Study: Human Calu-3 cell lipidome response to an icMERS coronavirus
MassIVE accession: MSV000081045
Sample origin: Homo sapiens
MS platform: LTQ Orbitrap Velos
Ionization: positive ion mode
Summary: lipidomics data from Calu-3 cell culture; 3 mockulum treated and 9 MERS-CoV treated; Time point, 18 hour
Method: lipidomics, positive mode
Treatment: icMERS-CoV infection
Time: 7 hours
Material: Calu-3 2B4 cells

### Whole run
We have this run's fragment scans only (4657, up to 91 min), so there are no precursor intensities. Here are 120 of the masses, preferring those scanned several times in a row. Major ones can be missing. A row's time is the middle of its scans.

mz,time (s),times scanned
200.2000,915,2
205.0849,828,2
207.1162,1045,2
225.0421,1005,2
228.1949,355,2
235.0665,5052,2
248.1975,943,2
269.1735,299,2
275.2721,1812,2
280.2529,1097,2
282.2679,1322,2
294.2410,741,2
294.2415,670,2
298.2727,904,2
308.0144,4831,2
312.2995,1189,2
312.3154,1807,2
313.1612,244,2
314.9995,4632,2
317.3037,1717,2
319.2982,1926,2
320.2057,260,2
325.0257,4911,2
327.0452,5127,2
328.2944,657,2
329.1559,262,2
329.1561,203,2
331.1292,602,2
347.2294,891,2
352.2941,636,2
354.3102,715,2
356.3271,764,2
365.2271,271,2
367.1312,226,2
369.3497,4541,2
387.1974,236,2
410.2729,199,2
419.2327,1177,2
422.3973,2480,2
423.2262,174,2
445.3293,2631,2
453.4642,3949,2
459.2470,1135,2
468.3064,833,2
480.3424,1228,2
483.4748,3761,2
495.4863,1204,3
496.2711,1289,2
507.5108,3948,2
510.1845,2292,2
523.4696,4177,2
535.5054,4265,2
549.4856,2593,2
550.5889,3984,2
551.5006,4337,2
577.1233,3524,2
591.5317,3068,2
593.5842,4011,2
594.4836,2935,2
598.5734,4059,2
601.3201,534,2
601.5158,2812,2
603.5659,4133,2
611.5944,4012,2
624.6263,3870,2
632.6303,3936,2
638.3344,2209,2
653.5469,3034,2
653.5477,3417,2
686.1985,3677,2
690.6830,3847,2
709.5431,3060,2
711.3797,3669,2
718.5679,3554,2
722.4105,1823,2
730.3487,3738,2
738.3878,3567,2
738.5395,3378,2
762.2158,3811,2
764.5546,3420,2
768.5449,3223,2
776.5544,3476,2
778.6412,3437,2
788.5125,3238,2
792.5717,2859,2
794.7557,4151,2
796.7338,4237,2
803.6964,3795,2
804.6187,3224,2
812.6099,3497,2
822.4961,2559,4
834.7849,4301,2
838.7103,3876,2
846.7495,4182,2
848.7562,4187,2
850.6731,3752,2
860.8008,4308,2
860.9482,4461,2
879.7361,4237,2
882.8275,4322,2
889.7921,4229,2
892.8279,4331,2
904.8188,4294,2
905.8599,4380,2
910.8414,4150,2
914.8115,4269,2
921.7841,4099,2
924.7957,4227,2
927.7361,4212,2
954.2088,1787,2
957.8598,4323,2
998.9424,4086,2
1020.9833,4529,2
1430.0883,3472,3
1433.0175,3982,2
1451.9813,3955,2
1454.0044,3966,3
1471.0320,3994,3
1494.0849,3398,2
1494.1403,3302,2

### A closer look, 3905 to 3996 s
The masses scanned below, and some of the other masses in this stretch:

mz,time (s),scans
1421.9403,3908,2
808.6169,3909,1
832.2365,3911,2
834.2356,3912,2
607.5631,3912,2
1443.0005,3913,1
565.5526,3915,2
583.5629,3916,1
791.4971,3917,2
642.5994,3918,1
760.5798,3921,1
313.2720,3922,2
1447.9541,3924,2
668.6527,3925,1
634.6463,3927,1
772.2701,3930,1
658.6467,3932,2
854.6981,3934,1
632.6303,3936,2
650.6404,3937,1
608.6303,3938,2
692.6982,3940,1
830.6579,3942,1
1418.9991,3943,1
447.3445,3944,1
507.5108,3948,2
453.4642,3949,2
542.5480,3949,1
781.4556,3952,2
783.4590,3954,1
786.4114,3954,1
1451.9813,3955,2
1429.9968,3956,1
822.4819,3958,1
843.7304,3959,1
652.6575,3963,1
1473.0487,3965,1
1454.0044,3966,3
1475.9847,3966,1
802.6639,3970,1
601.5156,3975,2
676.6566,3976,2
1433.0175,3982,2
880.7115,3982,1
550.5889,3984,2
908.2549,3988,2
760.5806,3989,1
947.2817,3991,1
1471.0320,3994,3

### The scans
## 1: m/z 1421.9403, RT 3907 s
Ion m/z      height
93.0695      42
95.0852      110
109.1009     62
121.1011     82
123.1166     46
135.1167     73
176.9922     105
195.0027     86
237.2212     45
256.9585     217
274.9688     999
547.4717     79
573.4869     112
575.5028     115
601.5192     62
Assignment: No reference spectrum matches. No confident formula. By mass alone: 135.1167 C10H15+, 121.1011 C9H13+, 109.1009 C8H13+, 95.0852 C7H11+.

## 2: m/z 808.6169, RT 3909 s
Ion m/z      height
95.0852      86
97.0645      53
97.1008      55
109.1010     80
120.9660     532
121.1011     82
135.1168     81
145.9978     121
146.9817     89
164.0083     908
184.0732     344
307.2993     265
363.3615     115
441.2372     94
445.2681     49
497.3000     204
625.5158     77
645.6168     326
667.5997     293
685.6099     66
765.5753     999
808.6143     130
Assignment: Tentative composition C47H87NO7P+.

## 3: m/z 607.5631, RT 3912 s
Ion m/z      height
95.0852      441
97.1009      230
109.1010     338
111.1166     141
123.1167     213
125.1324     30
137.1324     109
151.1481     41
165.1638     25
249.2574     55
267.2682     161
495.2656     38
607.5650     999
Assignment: Composition C39H75O4+; not identified further. Confidence 1.00. Class: Glycerolipids.
Assigned peaks:
- m/z 607.5650 precursor
- m/z 267.2682 C18H35O+
- m/z 249.2574 C18H33+
- m/z 165.1638 C12H21+
- m/z 151.1481 C11H19+
- m/z 137.1324 C10H17+
- m/z 125.1324 C9H17+
- m/z 123.1167 C9H15+
- m/z 111.1166 C8H15+
- m/z 109.1010 C8H13+
- m/z 97.1009 C7H13+
- m/z 95.0852 C7H11+

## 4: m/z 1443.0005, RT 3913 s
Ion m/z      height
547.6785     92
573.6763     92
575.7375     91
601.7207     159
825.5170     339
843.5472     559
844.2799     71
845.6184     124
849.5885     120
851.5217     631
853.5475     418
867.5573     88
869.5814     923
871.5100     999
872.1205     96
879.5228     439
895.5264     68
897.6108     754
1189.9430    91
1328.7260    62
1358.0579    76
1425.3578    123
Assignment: Tentative composition C79H146NO17P2+. Some main peaks are unassigned, so the spectrum may be mixed.

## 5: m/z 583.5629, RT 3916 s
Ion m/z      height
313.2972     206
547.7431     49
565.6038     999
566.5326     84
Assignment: Tentative composition C37H75O4+. This scan alone may not settle the call. Some main peaks are unassigned, so the spectrum may be mixed.

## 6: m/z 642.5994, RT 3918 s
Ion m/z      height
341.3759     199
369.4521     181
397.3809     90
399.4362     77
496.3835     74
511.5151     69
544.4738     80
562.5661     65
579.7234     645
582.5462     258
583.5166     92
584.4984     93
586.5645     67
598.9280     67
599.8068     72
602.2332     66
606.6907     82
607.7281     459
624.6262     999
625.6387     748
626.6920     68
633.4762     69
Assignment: Tentative composition C39H80NO5+.

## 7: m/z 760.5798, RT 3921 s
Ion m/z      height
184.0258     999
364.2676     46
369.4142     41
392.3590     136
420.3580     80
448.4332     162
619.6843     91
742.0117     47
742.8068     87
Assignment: Tentative composition C42H83NO8P+. This scan alone may not settle the call.

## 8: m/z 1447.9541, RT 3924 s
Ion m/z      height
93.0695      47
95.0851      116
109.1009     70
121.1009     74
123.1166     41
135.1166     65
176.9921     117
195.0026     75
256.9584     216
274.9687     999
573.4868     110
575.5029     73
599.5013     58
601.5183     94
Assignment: Tentative composition C79H142NaO17P2+. Confidence 0.66.
Assigned peaks:
- m/z 274.9687 C3H10NaO9P2+
- m/z 256.9584 C3H8NaO8P2+
- m/z 195.0026 C3H9NaO6P+
- m/z 176.9921 C3H7NaO5P+
- m/z 135.1166 C10H15+
- m/z 123.1166 C9H15+
- m/z 121.1009 C9H13+
- m/z 109.1009 C8H13+
- m/z 95.0851 C7H11+
- m/z 93.0695 C7H9+

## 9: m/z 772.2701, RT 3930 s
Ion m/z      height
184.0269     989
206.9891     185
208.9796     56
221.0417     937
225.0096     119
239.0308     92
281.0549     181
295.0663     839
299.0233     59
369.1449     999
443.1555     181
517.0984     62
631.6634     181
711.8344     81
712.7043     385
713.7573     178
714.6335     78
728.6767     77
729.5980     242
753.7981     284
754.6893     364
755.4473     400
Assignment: Reads as siloxane background ion. This scan alone may not settle the call. Confidence 0.93.

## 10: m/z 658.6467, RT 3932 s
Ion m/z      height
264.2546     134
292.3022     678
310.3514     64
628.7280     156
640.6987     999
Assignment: Composition C44H84NO2+; not identified further. This scan alone may not settle the call.

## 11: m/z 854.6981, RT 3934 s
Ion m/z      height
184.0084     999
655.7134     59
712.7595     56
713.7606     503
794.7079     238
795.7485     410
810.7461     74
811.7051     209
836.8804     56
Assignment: Tentative composition C50H97NO7P+. This scan alone may not settle the call.

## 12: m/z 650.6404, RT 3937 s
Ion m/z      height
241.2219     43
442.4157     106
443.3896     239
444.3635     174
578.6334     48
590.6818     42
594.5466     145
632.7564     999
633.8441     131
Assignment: Tentative composition C42H84NO3+. This scan alone may not settle the call.

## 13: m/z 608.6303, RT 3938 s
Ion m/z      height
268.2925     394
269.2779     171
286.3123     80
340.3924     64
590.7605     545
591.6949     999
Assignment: Composition C40H82NO2+; not identified further. This scan alone may not settle the call. Some main peaks are unassigned, so the spectrum may be mixed.

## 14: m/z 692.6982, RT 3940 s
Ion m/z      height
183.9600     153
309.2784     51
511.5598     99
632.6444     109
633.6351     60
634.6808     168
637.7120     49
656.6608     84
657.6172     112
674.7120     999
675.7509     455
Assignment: Reads as inorganic or metal-containing ion. Confidence 0.65.

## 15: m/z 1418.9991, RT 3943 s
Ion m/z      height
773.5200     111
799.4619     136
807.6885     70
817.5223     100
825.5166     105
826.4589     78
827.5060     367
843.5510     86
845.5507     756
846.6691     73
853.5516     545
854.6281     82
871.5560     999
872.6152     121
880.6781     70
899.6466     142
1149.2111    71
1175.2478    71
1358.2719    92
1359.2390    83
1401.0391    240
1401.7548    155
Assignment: Tentative composition C77H146NO17P2+. Some main peaks are unassigned, so the spectrum may be mixed.

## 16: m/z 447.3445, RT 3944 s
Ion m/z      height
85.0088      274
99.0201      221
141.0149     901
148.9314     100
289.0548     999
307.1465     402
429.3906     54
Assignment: Tentative composition C28H47O4+. This scan alone may not settle the call. Some main peaks are unassigned, so the spectrum may be mixed.

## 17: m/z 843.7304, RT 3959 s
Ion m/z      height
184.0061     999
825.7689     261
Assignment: Tentative composition C49H100N2O6P+. This scan alone may not settle the call.

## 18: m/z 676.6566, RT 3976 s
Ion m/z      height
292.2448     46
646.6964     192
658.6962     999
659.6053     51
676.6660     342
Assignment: Composition C44H86NO3+; not identified further. This scan alone may not settle the call. Some main peaks are unassigned, so the spectrum may be mixed.

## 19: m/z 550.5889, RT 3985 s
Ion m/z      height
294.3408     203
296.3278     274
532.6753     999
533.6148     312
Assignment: Composition C37H76NO+; not identified further. This scan alone may not settle the call.

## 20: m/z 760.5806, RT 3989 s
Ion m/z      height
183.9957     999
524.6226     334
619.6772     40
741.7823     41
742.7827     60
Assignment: Composition C42H83NO8P+; not identified further. This scan alone may not settle the call.

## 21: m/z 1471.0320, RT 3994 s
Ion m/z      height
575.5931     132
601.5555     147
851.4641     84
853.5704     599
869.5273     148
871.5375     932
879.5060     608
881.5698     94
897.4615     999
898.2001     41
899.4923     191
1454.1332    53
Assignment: Tentative composition C81H150NO17P2+. Some main peaks are unassigned, so the spectrum may be mixed.

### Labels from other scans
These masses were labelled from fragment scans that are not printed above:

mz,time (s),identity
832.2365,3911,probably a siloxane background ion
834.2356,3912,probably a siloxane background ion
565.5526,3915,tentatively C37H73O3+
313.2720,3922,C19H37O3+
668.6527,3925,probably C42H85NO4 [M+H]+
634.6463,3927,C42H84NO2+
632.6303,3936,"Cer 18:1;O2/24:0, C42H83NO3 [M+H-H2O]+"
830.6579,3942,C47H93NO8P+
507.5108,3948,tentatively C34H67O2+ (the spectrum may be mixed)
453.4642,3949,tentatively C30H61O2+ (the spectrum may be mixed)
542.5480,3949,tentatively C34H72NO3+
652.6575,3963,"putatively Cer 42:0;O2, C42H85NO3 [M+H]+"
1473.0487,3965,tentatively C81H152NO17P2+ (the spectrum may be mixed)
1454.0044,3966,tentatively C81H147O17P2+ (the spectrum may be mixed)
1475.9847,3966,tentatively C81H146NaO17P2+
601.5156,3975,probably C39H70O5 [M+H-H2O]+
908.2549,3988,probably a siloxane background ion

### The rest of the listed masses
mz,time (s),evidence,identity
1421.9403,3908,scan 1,unknown
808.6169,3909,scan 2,tentatively C47H87NO7P+
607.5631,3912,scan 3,C39H75O4+
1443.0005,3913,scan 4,tentatively C79H146NO17P2+ (the spectrum may be mixed)
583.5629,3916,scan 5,tentatively C37H75O4+ (the spectrum may be mixed)
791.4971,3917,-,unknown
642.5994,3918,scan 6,tentatively C39H80NO5+
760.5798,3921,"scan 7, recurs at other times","tentatively C42H83NO8P+ (perhaps background, or a peak's tail)"
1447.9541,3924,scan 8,tentatively C79H142NaO17P2+
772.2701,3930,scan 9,probably a siloxane background ion
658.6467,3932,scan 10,probably C44H84NO2+
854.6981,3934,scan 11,tentatively C50H97NO7P+
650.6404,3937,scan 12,tentatively C42H84NO3+
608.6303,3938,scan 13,probably C40H82NO2+ (the spectrum may be mixed)
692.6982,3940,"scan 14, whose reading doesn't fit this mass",unknown
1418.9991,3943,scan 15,tentatively C77H146NO17P2+ (the spectrum may be mixed)
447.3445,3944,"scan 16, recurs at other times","tentatively C28H47O4+ (the spectrum may be mixed) (perhaps background, or a peak's tail)"
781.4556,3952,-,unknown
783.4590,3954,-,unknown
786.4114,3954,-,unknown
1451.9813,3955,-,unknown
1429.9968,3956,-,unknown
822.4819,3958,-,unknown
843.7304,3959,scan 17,tentatively C49H100N2O6P+
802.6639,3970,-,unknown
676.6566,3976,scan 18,probably C44H86NO3+ (the spectrum may be mixed)
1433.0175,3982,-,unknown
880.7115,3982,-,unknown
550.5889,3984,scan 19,probably C37H76NO+
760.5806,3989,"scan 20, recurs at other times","probably C42H83NO8P+ (perhaps background, or a peak's tail)"
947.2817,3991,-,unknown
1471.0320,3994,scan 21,tentatively C81H150NO17P2+ (the spectrum may be mixed)